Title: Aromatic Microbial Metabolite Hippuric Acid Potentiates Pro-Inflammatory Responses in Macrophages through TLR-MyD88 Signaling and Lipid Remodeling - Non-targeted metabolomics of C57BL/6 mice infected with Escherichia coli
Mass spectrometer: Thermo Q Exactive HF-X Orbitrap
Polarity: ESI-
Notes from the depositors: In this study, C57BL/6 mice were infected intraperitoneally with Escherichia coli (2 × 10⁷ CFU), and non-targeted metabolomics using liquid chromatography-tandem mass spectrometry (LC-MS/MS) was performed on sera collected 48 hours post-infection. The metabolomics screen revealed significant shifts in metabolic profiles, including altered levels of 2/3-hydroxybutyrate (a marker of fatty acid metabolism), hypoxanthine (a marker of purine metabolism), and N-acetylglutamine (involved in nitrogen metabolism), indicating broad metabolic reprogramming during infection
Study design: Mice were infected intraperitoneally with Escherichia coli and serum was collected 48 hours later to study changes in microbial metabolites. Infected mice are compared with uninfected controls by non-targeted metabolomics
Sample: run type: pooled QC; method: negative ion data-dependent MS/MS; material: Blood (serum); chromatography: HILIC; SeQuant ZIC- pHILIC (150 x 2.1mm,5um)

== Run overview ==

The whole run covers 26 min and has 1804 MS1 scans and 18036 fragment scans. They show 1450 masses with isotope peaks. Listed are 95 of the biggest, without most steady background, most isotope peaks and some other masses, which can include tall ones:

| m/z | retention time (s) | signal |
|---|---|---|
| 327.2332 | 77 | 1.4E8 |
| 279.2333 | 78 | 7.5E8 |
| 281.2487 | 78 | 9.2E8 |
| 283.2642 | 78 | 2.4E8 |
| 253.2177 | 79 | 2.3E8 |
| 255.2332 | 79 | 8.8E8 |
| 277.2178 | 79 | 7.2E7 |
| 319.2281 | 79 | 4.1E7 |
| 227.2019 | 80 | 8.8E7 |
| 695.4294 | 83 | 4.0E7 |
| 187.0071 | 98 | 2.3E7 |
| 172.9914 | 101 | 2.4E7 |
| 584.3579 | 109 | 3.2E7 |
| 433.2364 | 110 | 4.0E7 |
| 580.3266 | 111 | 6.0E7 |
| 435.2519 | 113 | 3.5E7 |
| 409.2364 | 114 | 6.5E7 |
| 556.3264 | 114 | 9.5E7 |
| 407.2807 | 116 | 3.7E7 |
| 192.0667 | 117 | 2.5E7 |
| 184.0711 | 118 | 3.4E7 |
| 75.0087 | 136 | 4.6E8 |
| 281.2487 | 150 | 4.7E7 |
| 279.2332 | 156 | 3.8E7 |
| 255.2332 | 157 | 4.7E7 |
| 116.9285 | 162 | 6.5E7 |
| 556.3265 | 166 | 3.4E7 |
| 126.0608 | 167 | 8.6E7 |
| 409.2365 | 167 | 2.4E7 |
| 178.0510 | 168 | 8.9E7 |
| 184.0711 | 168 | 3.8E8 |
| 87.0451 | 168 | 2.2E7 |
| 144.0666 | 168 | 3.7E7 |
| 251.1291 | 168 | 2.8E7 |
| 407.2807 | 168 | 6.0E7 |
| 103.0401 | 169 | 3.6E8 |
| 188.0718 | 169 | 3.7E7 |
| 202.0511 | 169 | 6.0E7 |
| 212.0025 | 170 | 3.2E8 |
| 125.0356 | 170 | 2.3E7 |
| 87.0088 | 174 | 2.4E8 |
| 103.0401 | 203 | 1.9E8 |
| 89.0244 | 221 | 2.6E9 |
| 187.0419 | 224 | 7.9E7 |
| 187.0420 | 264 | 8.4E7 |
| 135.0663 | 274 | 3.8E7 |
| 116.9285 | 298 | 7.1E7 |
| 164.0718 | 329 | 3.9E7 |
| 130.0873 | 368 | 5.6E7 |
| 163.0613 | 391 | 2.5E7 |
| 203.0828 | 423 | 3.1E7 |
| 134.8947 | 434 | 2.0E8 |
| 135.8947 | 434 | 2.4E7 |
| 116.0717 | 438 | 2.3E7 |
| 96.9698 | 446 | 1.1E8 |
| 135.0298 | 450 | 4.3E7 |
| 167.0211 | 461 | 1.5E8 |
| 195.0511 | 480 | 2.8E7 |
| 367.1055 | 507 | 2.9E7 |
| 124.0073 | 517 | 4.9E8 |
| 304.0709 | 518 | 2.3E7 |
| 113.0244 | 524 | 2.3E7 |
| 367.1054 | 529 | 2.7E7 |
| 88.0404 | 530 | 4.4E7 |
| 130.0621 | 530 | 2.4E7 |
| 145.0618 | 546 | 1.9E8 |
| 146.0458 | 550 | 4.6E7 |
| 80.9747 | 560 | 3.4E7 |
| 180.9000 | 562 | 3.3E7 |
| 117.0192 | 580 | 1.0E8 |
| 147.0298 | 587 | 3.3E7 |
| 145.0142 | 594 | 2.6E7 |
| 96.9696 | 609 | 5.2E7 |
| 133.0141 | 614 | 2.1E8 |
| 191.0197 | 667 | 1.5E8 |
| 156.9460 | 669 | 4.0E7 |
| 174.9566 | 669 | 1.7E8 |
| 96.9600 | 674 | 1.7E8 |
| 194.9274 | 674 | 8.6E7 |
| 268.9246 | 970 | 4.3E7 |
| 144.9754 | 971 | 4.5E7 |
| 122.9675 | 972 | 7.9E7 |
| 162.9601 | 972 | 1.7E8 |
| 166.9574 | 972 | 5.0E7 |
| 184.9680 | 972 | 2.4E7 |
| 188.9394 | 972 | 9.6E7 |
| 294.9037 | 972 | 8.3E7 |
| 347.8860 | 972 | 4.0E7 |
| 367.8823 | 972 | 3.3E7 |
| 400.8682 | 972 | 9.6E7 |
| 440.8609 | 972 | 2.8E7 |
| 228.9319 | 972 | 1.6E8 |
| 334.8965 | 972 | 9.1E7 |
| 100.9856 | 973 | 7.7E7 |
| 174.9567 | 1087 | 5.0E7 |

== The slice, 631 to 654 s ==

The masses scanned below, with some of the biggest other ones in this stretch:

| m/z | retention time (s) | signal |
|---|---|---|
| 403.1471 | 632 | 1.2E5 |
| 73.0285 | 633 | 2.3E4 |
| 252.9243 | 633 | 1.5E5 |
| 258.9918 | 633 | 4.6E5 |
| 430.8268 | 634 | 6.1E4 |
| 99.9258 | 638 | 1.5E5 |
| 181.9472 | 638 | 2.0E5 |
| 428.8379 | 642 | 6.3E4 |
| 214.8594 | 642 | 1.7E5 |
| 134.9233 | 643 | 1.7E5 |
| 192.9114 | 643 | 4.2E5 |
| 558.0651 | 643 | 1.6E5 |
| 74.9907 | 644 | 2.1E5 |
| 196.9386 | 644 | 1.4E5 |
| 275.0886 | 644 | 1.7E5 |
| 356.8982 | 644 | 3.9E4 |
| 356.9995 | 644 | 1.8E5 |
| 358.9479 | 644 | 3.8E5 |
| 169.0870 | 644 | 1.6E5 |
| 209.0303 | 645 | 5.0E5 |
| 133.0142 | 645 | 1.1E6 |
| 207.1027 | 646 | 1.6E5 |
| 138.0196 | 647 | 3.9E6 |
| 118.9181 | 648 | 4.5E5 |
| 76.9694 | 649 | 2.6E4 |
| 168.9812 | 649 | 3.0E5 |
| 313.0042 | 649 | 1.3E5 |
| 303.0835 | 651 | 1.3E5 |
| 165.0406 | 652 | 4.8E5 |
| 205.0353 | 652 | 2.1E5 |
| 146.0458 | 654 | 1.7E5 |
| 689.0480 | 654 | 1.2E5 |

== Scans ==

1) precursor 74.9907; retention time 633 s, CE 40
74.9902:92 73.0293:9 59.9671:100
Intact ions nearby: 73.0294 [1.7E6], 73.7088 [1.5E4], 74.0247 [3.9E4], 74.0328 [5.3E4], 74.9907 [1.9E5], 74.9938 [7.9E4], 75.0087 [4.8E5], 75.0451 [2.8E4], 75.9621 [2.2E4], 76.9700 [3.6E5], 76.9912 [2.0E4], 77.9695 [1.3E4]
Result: C2H3OS-; most likely C2H4OS as [M-H]-. No structure assigned. Estimated probability 0.88. The spectrum may be mixed.
Chance of each structure for C2H4OS [M-H]-:
Thioacetic acid, CC(=O)S 0.43
other 0.57

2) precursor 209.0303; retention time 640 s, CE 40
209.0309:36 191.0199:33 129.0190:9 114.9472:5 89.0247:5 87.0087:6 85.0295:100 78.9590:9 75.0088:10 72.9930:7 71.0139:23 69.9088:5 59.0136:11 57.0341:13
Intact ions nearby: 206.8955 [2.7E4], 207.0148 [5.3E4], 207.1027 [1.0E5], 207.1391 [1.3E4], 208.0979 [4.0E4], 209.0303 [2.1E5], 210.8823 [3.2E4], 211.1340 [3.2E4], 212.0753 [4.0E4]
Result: C6H10O8, seen as [M-H]-. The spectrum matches Mucic acid, O=C(O)C(O)C(O)C(O)C(O)C(=O)O (MSI level 2). Belongs to Organic oxygen compounds > Organooxygen compounds.
Assigned peaks:
m/z 57.0341 C3H5O-
m/z 59.0136 C2H3O2- acetate or sugar cross-ring ion
m/z 71.0139 C3H3O2-
m/z 72.9930 C2HO3-
m/z 75.0088 C2H3O3-
m/z 85.0295 C4H5O2-
m/z 87.0087 C3H3O3-
m/z 89.0247 C3H5O3-
m/z 129.0190 C5H5O4-
m/z 191.0199 C6H7O7-
m/z 209.0309 C6H9O8- (precursor)

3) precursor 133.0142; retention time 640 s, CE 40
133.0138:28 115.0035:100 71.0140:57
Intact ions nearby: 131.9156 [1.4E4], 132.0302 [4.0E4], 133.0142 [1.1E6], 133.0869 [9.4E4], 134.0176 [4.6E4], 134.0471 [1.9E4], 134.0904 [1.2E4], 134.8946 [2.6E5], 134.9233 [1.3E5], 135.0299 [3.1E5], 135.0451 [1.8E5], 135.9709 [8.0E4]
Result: The ion is C4H5O5-. Estimated probability 1.00.
Assigned peaks:
m/z 71.0140 C3H3O2-
m/z 115.0035 C4H3O4-
m/z 133.0138 C4H5O5- (precursor)

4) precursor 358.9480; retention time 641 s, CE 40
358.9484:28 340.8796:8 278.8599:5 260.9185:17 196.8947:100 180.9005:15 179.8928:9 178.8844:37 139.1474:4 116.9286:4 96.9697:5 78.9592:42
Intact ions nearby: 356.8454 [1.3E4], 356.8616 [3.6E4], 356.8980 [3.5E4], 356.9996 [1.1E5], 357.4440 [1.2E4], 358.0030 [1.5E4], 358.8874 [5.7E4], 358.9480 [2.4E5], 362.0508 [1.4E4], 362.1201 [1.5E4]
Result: Reads as inorganic or metal-containing ion. Estimated probability 0.80.

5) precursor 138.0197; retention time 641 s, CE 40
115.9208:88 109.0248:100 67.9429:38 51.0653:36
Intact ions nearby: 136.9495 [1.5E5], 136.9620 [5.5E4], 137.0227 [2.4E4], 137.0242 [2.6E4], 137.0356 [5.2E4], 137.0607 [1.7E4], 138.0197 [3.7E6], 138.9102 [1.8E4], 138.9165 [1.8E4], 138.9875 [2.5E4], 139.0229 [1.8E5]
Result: Ion formula probably C6H4NO3-. Much of the strong signal is not assigned to this ion.

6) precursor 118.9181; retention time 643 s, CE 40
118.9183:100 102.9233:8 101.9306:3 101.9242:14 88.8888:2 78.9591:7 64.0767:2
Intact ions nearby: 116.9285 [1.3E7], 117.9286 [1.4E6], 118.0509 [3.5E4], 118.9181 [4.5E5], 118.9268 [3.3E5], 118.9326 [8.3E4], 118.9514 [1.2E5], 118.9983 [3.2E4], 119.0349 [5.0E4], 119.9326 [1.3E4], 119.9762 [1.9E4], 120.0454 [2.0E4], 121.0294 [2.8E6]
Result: Reads as inorganic or metal-containing ion. Estimated probability 0.80. The spectrum may be mixed.

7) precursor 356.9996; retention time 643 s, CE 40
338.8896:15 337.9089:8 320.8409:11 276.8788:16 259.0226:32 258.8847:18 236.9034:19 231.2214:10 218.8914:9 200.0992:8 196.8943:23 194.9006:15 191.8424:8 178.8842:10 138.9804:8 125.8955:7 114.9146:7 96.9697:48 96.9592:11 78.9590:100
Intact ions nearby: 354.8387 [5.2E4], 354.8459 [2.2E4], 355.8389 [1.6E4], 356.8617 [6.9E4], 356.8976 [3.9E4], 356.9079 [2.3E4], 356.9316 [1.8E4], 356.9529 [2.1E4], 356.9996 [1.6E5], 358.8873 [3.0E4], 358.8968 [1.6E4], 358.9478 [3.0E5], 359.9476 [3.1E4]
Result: The ion is C6H15O13P2-. Estimated probability 0.97.
Assigned peaks:
m/z 78.9590 O3P-
m/z 96.9697 H2O4P-
m/z 138.9804 C2H4O5P-
m/z 259.0226 C6H12O9P-

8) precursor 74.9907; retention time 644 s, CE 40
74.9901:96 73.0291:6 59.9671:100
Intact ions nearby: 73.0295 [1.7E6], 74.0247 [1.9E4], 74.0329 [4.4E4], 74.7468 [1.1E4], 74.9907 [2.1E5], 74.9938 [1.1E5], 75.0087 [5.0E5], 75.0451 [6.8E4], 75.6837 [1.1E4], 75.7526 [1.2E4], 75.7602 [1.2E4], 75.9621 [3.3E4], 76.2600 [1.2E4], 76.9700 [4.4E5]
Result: C2H3OS-; most likely C2H4OS as [M-H]-. No structure assigned. Estimated probability 0.88. The spectrum may be mixed.
Chance of each structure for C2H4OS [M-H]-:
Thioacetic acid, CC(=O)S 0.43
other 0.57

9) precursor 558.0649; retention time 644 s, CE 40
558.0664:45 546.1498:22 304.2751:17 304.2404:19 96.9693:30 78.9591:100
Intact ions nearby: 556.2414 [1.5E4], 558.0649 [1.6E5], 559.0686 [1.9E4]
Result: C15H22N5O14P2-; most likely C15H23N5O14P2 as [M-H]-. No structure assigned. Estimated probability 0.82.
Assigned peaks:
m/z 78.9591 O3P-
m/z 96.9693 H2O4P-
m/z 558.0664 C15H22N5O14P2- (precursor)
Chance of each structure for C15H23N5O14P2 [M-H]-:
Adenosine 5'-diphosphoribose, Nc1ncnc2c1ncn2C1OC(COP(=O)(O)OP(=O)(O)OCC2OC(O)C(O)C2O)C(O)C1O 0.29
1-(5-phospho-ribosyl)-5'-AMP, N=c1c2ncn(C3OC(COP(=O)(O)O)C(O)C3O)c2ncn1C1OC(COP(=O)(O)O)C(O)C1O 0.06
Nc1ncnc2c1ncn2C1OC(COP(=O)(OC2OC(CO)C(O)C2O)OP(=O)(O)O)C(O)C1O 0.04
Nc1ncnc2c1ncn2C1OC(COP(=O)(O)OP(=O)(O)OC(C=O)C(O)C(O)CO)C(O)C1O 0.04
other 0.57

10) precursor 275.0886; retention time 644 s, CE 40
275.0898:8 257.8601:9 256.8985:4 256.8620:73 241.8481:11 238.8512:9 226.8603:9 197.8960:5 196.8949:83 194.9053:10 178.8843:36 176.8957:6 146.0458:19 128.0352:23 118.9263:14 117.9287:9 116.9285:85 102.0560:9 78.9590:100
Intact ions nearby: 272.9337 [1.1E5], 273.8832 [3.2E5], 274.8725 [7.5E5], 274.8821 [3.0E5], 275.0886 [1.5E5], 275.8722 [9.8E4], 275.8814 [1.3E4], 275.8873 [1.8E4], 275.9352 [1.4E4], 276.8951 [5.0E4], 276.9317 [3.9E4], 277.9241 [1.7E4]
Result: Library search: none. Formula: undetermined. The spectrum may be mixed.

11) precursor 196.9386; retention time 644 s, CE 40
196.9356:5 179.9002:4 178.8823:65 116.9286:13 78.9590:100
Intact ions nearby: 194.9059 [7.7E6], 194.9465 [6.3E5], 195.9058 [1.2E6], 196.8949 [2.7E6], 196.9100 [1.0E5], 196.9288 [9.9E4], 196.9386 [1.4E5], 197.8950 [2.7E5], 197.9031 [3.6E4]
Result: Likely Medronic acid, O=P(O)(O)CP(=O)(O)O (CH6O6P2, [M+Na-2H]-). Estimated probability 0.73. Class: Organic phosphonic acids and derivatives. This ion alone may not settle the call. The spectrum may be mixed.
Assigned peaks:
m/z 78.9590 O3P- metaphosphate

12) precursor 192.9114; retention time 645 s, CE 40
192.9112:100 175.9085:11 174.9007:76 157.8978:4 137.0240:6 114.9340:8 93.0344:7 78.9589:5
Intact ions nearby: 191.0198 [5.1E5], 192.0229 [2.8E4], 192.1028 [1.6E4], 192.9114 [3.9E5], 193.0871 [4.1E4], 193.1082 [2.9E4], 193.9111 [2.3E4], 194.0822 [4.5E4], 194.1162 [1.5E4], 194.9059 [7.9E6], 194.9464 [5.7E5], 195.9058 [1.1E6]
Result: Reads as inorganic or metal-containing ion. Estimated probability 0.80.

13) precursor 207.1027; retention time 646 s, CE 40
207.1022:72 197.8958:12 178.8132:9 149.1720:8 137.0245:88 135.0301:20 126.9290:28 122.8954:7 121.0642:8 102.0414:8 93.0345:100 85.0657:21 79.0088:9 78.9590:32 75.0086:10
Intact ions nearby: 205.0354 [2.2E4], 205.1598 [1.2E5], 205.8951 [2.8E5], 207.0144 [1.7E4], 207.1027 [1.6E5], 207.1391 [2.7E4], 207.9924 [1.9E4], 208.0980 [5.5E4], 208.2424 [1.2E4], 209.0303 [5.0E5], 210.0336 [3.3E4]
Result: C12H15O3-; most likely C12H16O3 as [M-H]-. No structure assigned. This spectrum alone may not be enough to confirm it. Estimated probability 0.70.
Assigned peaks:
m/z 75.0086 C2H3O3-
m/z 85.0657 C5H9O-
m/z 93.0345 C6H5O-
m/z 137.0245 C7H5O3-
m/z 207.1022 C12H15O3- (precursor)
Chance of each structure for C12H16O3 [M-H]-:
Isoamyl salicylate, CC(C)CCOC(=O)c1ccccc1O 0.37
Amyl salicylate, CCCCCOC(=O)c1ccccc1O 0.15
2-methylbutyl 2-hydroxybenzoate, CCC(C)COC(=O)c1ccccc1O 0.03
other 0.45

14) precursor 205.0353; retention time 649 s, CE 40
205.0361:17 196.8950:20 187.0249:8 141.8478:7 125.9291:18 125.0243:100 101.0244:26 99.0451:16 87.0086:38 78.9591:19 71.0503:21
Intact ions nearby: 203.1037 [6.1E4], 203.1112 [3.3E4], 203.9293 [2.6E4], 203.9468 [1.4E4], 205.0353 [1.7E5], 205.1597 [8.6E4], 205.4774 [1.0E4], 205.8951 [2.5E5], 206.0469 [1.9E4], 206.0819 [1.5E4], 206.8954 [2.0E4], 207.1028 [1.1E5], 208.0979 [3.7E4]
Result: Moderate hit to 2-methylcitrate, CC(C(=O)O)C(O)(CC(=O)O)C(=O)O; C7H10O7 as [M-H]-. The formula is firmer than the structure. (Carboxylic acids and derivatives).
Assigned peaks:
m/z 71.0503 C4H7O-
m/z 87.0086 C3H3O3-
m/z 99.0451 C5H7O2-
m/z 101.0244 C4H5O3-
m/z 125.0243 C6H5O3-
m/z 187.0249 C7H7O6-
m/z 205.0361 C7H9O7- (precursor)

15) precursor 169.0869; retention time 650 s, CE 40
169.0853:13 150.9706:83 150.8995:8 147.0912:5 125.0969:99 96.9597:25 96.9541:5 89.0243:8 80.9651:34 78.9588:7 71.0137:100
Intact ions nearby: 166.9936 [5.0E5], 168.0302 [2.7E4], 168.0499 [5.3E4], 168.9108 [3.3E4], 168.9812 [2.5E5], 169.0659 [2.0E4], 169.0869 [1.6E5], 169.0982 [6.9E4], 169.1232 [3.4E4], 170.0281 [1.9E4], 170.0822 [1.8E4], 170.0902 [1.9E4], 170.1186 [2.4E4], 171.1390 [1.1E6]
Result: C9H13O3-; most likely C9H14O3 as [M-H]-. No structure assigned. Estimated probability 0.77. The spectrum may be mixed.
Assigned peaks:
m/z 71.0137 C3H3O2-
m/z 89.0243 C3H5O3-
m/z 125.0969 C8H13O-
m/z 169.0853 C9H13O3- (precursor)
Chance of each structure for C9H14O3 [M-H]-:
CC(=O)C1CC(C(=O)O)C1(C)C 0.20
2-(2-oxoethyl)-2-propan-2-ylcyclopropane-1-carboxylic acid, CC(C)C1(CC=O)CC1C(=O)O 0.05
other 0.75

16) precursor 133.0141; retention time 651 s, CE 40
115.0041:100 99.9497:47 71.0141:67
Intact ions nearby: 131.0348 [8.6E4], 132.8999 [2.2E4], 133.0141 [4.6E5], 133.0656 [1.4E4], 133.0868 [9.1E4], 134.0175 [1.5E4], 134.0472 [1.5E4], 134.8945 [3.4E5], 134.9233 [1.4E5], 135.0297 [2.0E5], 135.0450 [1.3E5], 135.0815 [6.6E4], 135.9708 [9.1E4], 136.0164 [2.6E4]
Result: The ion is C4H5O5-. Estimated probability 0.95.
Assigned peaks:
m/z 71.0141 C3H3O2-
m/z 115.0041 C4H3O4-

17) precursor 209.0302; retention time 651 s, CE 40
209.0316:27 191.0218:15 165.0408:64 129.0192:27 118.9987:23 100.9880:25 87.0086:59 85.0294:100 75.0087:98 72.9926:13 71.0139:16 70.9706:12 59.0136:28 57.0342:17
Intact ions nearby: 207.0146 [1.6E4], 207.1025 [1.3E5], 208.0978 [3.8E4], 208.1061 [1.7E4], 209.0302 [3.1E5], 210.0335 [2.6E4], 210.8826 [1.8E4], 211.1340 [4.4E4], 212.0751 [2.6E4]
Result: C6H9O8-; most likely C6H10O8 as [M-H]-. No structure assigned. Estimated probability 0.97.
Assigned peaks:
m/z 57.0342 C3H5O-
m/z 59.0136 C2H3O2-
m/z 71.0139 C3H3O2-
m/z 72.9926 C2HO3-
m/z 75.0087 C2H3O3-
m/z 85.0294 C4H5O2-
m/z 87.0086 C3H3O3-
m/z 100.9880 C3HO4-
m/z 118.9987 C3H3O5-
m/z 129.0192 C5H5O4-
m/z 165.0408 C5H9O6-
m/z 209.0316 C6H9O8- (precursor)
Chance of each structure for C6H10O8 [M-H]-:
2-hydroxy-2-(1,2,3-trihydroxypropyl)propanedioic acid, O=C(O)C(O)(C(=O)O)C(O)C(O)CO 0.12
Mucic acid, O=C(O)C(O)C(O)C(O)C(O)C(=O)O 0.03
other 0.85

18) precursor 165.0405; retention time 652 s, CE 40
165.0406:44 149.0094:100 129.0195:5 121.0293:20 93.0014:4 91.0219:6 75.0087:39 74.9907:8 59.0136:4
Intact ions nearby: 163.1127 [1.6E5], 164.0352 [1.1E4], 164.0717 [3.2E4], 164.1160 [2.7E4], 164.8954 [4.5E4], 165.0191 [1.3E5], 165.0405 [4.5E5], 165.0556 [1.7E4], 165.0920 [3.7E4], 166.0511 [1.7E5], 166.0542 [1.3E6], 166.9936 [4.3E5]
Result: The ion is C5H9O6-. Estimated probability 0.98. Class: Organooxygen compounds. A better scan would help confirm this.
Assigned peaks:
m/z 59.0136 C2H3O2-
m/z 75.0087 C2H3O3-
m/z 129.0195 C5H5O4-
m/z 149.0094 C4H5O6-
m/z 165.0406 C5H9O6- (precursor)

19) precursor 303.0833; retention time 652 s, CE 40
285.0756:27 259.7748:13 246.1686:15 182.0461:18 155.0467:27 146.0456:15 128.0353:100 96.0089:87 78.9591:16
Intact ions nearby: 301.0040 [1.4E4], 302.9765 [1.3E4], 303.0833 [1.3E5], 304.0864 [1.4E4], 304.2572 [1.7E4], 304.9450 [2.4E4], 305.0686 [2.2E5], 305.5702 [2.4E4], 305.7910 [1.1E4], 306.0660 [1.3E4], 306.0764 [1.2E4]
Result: [M-H]- of spaglumic acid (C11H16N2O8); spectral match. CC(=O)NC(CC(=O)O)C(=O)NC(CCC(=O)O)C(=O)O.
Assigned peaks:
m/z 96.0089 C4H2NO2-
m/z 128.0353 C5H6NO3- from *C(CC(=O)O)NC(C)=O
m/z 146.0456 C5H8NO4- from *NC(CCC(=O)O)C(=O)O
m/z 155.0467 C6H7N2O3-
m/z 182.0461 C8H8NO4-

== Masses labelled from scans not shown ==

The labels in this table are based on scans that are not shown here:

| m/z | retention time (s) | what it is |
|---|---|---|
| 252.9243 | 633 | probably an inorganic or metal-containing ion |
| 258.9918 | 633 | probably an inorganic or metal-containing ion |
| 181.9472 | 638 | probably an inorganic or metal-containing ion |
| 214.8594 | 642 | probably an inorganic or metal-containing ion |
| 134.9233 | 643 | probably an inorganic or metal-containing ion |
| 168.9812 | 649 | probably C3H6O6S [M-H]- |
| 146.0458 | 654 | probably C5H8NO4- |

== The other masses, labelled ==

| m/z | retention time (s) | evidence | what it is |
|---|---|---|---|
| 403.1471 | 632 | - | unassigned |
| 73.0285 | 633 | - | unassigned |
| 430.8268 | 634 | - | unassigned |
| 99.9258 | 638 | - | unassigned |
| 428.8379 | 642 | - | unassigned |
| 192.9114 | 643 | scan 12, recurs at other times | probably an inorganic or metal-containing ion (perhaps background, or a peak's tail) |
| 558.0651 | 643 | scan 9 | probably C15H23N5O14P2 [M-H]- |
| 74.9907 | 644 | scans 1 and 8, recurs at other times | probably C2H4OS [M-H]- (the spectrum may be mixed) (perhaps background, or a peak's tail) |
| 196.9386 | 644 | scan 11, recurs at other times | likely Medronic acid, CH6O6P2 [M+Na-2H]- (the spectrum may be mixed) (perhaps background, or a peak's tail) |
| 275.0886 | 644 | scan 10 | unassigned |
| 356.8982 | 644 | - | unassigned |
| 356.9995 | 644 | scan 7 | C6H15O13P2- |
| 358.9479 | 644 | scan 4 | probably an inorganic or metal-containing ion |
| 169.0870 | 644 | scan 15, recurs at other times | probably C9H14O3 [M-H]- (the spectrum may be mixed) (perhaps background, or a peak's tail) |
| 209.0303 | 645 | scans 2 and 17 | putatively Mucic acid, C6H10O8 [M-H]- |
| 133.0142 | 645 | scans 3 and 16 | C4H5O5- |
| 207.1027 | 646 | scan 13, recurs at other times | probably C12H16O3 [M-H]- (perhaps background, or a peak's tail) |
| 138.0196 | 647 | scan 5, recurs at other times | tentatively C6H4NO3- (the spectrum may be mixed) (perhaps background, or a peak's tail) |
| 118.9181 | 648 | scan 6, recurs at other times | probably an inorganic or metal-containing ion (perhaps background, or a peak's tail) |
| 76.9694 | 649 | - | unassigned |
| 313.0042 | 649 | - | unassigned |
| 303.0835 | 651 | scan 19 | putatively spaglumic acid, C11H16N2O8 [M-H]- |
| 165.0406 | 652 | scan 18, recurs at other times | probably C5H9O6- (perhaps background, or a peak's tail) |
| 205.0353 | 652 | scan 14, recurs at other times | tentatively 2-methylcitrate or an isomer, C7H10O7 [M-H]- (perhaps background, or a peak's tail) |
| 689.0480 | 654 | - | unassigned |